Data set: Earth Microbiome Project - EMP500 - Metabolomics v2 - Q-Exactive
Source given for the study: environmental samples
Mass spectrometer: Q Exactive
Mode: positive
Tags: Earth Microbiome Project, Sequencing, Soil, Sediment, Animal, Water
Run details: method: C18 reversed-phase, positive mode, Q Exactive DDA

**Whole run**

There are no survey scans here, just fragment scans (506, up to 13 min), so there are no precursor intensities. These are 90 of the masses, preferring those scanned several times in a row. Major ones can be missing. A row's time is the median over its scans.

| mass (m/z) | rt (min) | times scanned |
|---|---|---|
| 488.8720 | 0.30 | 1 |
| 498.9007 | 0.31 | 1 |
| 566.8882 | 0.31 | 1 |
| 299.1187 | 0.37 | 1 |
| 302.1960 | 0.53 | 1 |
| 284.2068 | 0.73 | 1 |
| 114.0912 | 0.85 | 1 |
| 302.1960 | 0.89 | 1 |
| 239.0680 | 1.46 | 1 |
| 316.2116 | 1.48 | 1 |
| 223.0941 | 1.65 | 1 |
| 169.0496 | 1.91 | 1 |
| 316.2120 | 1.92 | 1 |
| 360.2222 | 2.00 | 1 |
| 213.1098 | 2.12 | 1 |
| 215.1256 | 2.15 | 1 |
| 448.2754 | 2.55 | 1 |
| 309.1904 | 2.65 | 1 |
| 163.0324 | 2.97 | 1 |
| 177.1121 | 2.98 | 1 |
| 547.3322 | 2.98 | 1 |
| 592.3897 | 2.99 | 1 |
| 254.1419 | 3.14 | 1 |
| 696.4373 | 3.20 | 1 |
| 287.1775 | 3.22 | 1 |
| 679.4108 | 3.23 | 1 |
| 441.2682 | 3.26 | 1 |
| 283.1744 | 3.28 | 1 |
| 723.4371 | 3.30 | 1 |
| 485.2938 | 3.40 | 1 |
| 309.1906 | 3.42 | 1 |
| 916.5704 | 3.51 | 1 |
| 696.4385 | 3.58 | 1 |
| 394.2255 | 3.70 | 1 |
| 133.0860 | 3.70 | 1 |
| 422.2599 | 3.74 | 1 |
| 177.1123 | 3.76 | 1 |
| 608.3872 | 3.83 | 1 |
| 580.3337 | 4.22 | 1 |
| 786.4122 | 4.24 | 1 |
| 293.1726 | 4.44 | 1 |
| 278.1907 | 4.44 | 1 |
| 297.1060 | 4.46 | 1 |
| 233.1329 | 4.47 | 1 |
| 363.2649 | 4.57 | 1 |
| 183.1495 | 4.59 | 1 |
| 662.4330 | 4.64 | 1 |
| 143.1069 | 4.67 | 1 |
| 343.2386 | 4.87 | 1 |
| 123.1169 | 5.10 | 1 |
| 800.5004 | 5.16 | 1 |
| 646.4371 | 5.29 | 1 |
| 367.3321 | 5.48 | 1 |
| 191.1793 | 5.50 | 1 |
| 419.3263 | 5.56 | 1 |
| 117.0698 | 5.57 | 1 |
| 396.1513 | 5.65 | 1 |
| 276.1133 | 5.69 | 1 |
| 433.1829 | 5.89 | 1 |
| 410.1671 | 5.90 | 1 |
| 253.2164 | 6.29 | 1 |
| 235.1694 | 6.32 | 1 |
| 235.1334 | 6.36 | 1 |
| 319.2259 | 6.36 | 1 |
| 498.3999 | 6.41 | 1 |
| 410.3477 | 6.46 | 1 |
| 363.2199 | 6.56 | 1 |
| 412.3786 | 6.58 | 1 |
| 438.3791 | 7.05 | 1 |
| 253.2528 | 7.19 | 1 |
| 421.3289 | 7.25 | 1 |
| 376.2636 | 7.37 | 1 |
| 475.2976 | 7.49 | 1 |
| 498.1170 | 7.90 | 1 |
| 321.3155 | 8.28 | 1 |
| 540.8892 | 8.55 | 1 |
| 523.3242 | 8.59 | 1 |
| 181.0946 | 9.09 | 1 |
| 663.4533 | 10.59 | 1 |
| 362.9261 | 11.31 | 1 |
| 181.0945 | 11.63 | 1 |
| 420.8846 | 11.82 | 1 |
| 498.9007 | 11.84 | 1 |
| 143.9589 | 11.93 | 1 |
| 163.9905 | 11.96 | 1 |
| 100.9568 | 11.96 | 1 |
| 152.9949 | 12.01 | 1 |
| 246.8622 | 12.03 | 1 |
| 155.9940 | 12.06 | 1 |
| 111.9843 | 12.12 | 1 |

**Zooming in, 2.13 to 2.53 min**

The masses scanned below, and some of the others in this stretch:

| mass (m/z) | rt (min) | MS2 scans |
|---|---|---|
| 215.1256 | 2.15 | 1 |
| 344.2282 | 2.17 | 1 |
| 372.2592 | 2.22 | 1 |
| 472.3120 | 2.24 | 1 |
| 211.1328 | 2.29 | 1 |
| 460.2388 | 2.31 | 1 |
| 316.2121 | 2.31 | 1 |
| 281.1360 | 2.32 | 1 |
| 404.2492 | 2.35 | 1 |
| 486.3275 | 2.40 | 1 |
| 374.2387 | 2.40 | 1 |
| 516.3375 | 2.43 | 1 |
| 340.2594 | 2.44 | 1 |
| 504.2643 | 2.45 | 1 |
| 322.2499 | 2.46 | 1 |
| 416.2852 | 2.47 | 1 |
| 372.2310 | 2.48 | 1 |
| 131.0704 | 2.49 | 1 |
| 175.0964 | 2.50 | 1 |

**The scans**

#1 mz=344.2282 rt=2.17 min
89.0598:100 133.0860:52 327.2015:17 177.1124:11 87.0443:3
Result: Best structure, with high confidence: heptaethylene glycol, OCCOCCOCCOCCOCCOCCOCCO (C14H30O8, [M+NH4]+).
Peak assignments:
- 327.2015 = C14H31O8+ (loss of NH3)
- 177.1124 = C8H17O4+ (piece *CCOCCOCCOCCO)
- 133.0860 = C6H13O3+ (piece *CCOCCOCCO)
- 89.0598 = C4H9O2+ (piece *CCOCCO)
Chance of each structure for C14H30O8 [M+NH4]+:
- heptaethylene glycol, OCCOCCOCCOCCOCCOCCOCCO, p=96%
- other, p=4%

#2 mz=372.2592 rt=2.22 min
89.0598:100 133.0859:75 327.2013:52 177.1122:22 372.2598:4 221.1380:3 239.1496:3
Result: Likely formula C16H34O8 ([M+NH4]+, ion C16H38NO8+).
Peak assignments:
- 372.2598 = precursor
- 327.2013 = C14H31O8+ (loss of C2H7N)
- 177.1122 = C8H17O4+
- 133.0859 = C6H13O3+
- 89.0598 = C4H9O2+
Chance of each structure for C16H34O8 [M+NH4]+:
- CCOCCOCCOCCOCCOCCOCCOCCO, p=20%
- other, p=80%

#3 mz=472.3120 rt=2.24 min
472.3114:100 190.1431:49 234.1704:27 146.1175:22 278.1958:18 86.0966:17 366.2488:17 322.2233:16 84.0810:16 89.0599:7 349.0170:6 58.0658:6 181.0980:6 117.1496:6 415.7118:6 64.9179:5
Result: Likely formula C21H45NO10 ([M+H]+, ion C21H46NO10+).
Peak assignments:
- 472.3114 = precursor
- 366.2488 = C17H36NO7+
- 322.2233 = C15H32NO6+
- 278.1958 = C13H28NO5+
- 234.1704 = C11H24NO4+
- 190.1431 = C9H20NO3+
- 146.1175 = C7H16NO2+
- 89.0599 = C4H9O2+
- 86.0966 = C5H12N+
- 84.0810 = C5H10N+
- 58.0658 = C3H8N+
Chance of each structure for C21H45NO10 [M+H]+:
- CN(CCOCCOCCO)CCOCCOCCOCCOCCOCCOCCO, p=8%
- CN(CCOCCOCCOCCO)CCOCCOCCOCCOCCOCCO, p=7%
- CN(CCOCCOCCOCCOCCO)CCOCCOCCOCCOCCO, p=7%
- other, p=78%

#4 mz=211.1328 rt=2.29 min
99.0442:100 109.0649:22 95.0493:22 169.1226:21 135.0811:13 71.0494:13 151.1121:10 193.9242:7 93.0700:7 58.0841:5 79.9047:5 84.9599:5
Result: The ion is C12H19O3+.
Peak assignments:
- 169.1226 = C10H17O2+ (loss of C2H2O)
- 151.1121 = C10H15O+ (loss of C2H4O2)
- 135.0811 = C9H11O+ (loss of C3H8O2)
- 109.0649 = C7H9O+
- 99.0442 = C5H7O2+
- 95.0493 = C6H7O+
- 93.0700 = C7H9+
- 71.0494 = C4H7O+

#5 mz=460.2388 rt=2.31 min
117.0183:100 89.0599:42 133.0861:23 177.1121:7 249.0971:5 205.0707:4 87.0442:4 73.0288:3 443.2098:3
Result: Tentatively bis[2-[2-[2-(2-hydroxyethoxy)ethoxy]ethoxy]ethyl], O=C(OCCOCCOCCOCCO)C(=O)OCCOCCOCCOCCO (C18H34O12, [M+NH4]+).
Peak assignments:
- 249.0971 = C10H17O7+
- 177.1121 = C8H17O4+
- 133.0861 = C6H13O3+
- 117.0183 = C4H5O4+
- 89.0599 = C4H9O2+
Chance of each structure for C18H34O12 [M+NH4]+:
- bis[2-[2-[2-(2-hydroxyethoxy)ethoxy]ethoxy]ethyl], O=C(OCCOCCOCCOCCO)C(=O)OCCOCCOCCOCCO, p=52%
- O=C(O)C(=O)OCCOCCOCCOCCOCCOCCOCCOCCO (in silico), p=3%
- other, p=45%

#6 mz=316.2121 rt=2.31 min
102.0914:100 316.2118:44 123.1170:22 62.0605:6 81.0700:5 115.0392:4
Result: Likely formula C16H29NO5 ([M+H]+, ion C16H30NO5+). Likely class: Fatty Acyls.
Peak assignments:
- 316.2118 = precursor
- 123.1170 = C9H15+
- 115.0392 = C5H7O3+
- 102.0914 = C5H12NO+
- 81.0700 = C6H9+
- 62.0605 = C2H8NO+
Chance of each structure for C16H29NO5 [M+H]+:
- COC(=O)CCC(=O)OCCN1C(C)(C)CC(O)CC1(C)C, p=11%
- CC1(C)CC(OC(=O)CCCC(=O)O)CC(C)(C)N1CCO (in silico), p=3%
- COC(=O)CCC(=O)OC1CC(C)(C)N(CCO)C(C)(C)C1 (in silico), p=3%
- other, p=83%

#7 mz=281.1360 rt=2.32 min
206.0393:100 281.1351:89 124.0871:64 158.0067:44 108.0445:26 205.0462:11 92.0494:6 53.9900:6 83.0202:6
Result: Ion formula probably C13H22NaO5+. This scan alone may not settle the call.

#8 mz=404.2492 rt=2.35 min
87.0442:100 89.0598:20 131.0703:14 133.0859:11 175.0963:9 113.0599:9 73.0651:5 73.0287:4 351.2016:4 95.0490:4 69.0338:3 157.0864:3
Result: Ion formula probably C16H38NO10+. Another ion of the same compound would help confirm this.
Peak assignments:
- 175.0963 = C8H15O4+
- 133.0859 = C6H13O3+
- 131.0703 = C6H11O3+
- 113.0599 = C6H9O2+
- 89.0598 = C4H9O2+
- 87.0442 = C4H7O2+
- 73.0651 = C4H9O+
- 73.0287 = C3H5O2+

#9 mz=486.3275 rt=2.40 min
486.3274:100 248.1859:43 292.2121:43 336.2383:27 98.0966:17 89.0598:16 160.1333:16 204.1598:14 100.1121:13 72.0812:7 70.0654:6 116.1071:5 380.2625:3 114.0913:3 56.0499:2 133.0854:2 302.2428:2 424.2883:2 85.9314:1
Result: Ion formula probably C22H48NO10+.
Peak assignments:
- 486.3274 = precursor
- 380.2625 = C18H38NO7+
- 336.2383 = C16H34NO6+
- 292.2121 = C14H30NO5+
- 248.1859 = C12H26NO4+
- 204.1598 = C10H22NO3+
- 160.1333 = C8H18NO2+
- 133.0854 = C6H13O3+
- 116.1071 = C6H14NO+
- 114.0913 = C6H12NO+
- 100.1121 = C6H14N+
- 98.0966 = C6H12N+
- 89.0598 = C4H9O2+
- 72.0812 = C4H10N+
- 70.0654 = C4H8N+
- 56.0499 = C3H6N+
Chance of each structure for C22H47NO10 [M+H]+:
- CCN(CCOCCOCCOCCO)CCOCCOCCOCCOCCOCCO (in silico), p=9%
- CCN(CCOCCOCCOCCOCCO)CCOCCOCCOCCOCCO (in silico), p=7%
- other, p=84%

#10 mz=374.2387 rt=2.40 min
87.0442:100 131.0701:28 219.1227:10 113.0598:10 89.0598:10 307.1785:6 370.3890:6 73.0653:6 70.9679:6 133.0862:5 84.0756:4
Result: Ion formula probably C15H36NO9+.
Peak assignments:
- 133.0862 = C6H13O3+
- 131.0701 = C6H11O3+
- 113.0598 = C6H9O2+
- 89.0598 = C4H9O2+
- 87.0442 = C4H7O2+
- 73.0653 = C4H9O+
Chance of each structure for C15H32O9 [M+NH4]+:
- COC(O)COCCOCCOCCOCCOCCOCCO, p=41%
- other, p=59%

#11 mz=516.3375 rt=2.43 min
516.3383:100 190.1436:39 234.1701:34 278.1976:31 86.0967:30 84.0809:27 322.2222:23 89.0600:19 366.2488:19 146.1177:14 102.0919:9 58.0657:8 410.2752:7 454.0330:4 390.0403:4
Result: Ranked ion formulas (unconfirmed): C23H50NO11+ 0.65. Assuming C23H50NO11+: assigned ions: 410.2752 C19H40NO8+, 366.2488 C17H36NO7+, 322.2222 C15H32NO6+, 278.1976 C13H28NO5+, 234.1701 C11H24NO4+, 190.1436 C9H20NO3+, 89.0600 C4H9O2+. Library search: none.

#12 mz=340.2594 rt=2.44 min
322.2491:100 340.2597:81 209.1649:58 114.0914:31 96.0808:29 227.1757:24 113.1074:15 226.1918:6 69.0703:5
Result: [M+H]+ of C18H33N3O3, probably O=C1CCCCCNC(=O)CCCCCNC(=O)CCCCCN1.
Peak assignments:
- 340.2597 = precursor
- 322.2491 = C18H32N3O2+ (loss of H2O)
- 227.1757 = C12H23N2O2+
- 226.1918 = C12H24N3O+
- 209.1649 = C12H21N2O+
- 114.0914 = C6H12NO+
- 113.1074 = C6H13N2+
- 96.0808 = C6H10N+
- 69.0703 = C5H9+
Chance of each structure for C18H33N3O3 [M+H]+:
- O=C1CCCCCNC(=O)CCCCCNC(=O)CCCCCN1, p=75%
- other, p=25%

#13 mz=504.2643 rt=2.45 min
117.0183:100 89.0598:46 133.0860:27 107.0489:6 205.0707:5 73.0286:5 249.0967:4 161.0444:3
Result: Ranked ion formulas (unconfirmed): C20H42NO13+ 0.81. The first would be C20H38O13 as [M+NH4]+. Assuming C20H42NO13+: peaks explained: 249.0967 C10H17O7+, 205.0707 C8H13O6+, 133.0860 C6H13O3+, 117.0183 C4H5O4+, 107.0489 C7H7O+, 89.0598 C4H9O2+, 73.0286 C3H5O2+. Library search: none.

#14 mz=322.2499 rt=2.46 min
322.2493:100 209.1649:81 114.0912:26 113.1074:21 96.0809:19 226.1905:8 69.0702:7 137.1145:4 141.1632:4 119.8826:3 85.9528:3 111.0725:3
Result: Comes out with scan 12, and the two masses fit one molecule, C18H33N3O3, as [M+H]+ there and [M+H-H2O]+ here. So this ion is probably C18H32N3O2+.
Peak assignments:
- 322.2493 = precursor
- 226.1905 = C12H24N3O+ (loss of C6H8O)
- 209.1649 = C12H21N2O+
- 141.1632 = C10H21+
- 114.0912 = C6H12NO+
- 113.1074 = C6H13N2+
- 96.0809 = C6H10N+
- 69.0702 = C5H9+

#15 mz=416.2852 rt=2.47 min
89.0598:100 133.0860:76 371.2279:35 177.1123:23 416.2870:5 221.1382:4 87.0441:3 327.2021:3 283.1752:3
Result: Likely formula C18H38O9 ([M+NH4]+, ion C18H42NO9+).
Peak assignments:
- 416.2870 = precursor
- 371.2279 = C16H35O9+ (loss of C2H7N)
- 221.1382 = C10H21O5+
- 177.1123 = C8H17O4+
- 133.0860 = C6H13O3+
- 89.0598 = C4H9O2+
Chance of each structure for C18H38O9 [M+NH4]+:
- 3,6,9,12,15,18,21,24-octaoxahexacosan-1-ol, CCOCCOCCOCCOCCOCCOCCOCCOCCO, p=41%
- other, p=59%

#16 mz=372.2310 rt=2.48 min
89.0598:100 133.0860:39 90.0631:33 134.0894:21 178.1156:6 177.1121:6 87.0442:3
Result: Low-mass fragments fit 133.0860 C6H13O3+, 89.0598 C4H9O2+. Possible markers: 133.0860 (polyethylene glycol unit), 89.0598 (polyethylene glycol unit). No confident formula. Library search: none.

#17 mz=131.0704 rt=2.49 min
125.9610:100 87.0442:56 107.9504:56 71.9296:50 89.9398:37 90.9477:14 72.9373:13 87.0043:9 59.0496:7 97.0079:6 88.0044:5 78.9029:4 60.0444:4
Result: Reads as inorganic or metal-containing ion. This scan alone may not settle the call.

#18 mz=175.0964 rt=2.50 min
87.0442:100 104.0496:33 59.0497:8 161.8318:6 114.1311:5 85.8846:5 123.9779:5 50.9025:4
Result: Likely formula C8H14O4 ([M+H]+, ion C8H15O4+).
Peak assignments:
- 87.0442 = C4H7O2+ (loss of C4H8O2)
- 59.0497 = C3H7O+
Chance of each structure for C8H14O4 [M+H]+:
- 2-ethoxy-2,6-dimethyl-1,3-dioxan-4-one, CCOC1(C)OC(=O)CC(C)O1, p=12%
- CC12OCCOC1(C)OCCO2, p=4%
- other, p=84%

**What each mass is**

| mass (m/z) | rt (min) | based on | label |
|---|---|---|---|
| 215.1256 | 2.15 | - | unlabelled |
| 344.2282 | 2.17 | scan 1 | heptaethylene glycol, C14H30O8 [M+NH4]+, usually a lab contaminant |
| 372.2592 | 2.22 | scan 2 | probably C16H34O8 [M+NH4]+, in a PEG-type series, so probably a contaminant |
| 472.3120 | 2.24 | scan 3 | probably C21H45NO10 [M+H]+ |
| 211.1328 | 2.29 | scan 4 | C12H19O3+ |
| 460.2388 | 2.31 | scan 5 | tentatively bis[2-[2-[2-(2-hydroxyethoxy)ethoxy]ethoxy]ethyl], C18H34O12 [M+NH4]+, usually a lab contaminant |
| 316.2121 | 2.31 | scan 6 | probably C16H29NO5 [M+H]+ |
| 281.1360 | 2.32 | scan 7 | tentatively C13H22NaO5+ |
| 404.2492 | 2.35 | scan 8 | tentatively C16H38NO10+ |
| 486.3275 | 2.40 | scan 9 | tentatively C22H48NO10+ |
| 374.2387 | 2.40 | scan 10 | tentatively C15H36NO9+ |
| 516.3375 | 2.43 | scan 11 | unlabelled |
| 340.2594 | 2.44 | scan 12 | likely O=C1CCCCCNC(=O)CCCCCNC(=O)CCCCCN1, C18H33N3O3 [M+H]+, usually a lab contaminant |
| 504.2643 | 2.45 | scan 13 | unlabelled |
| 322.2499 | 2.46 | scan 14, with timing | probably [M+H-H2O]+ of the molecule that gives 340.2594 (likely O=C1CCCCCNC(=O)CCCCCNC(=O)CCCCCN1), usually a lab contaminant |
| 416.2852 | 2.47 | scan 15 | probably C18H38O9 [M+NH4]+, in a PEG-type series, so probably a contaminant |
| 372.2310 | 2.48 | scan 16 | unlabelled |
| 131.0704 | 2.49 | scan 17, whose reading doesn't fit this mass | unlabelled |
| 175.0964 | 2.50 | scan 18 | probably C8H14O4 [M+H]+ |

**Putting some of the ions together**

- At 2.44 min, 2 masses probably come from one molecule, likely O=C1CCCCCNC(=O)CCCCCNC(=O)CCCCCN1 (C18H33N3O3), usually a lab contaminant: 340.2594 [M+H]+ and 322.2499 [M+H-H2O]+.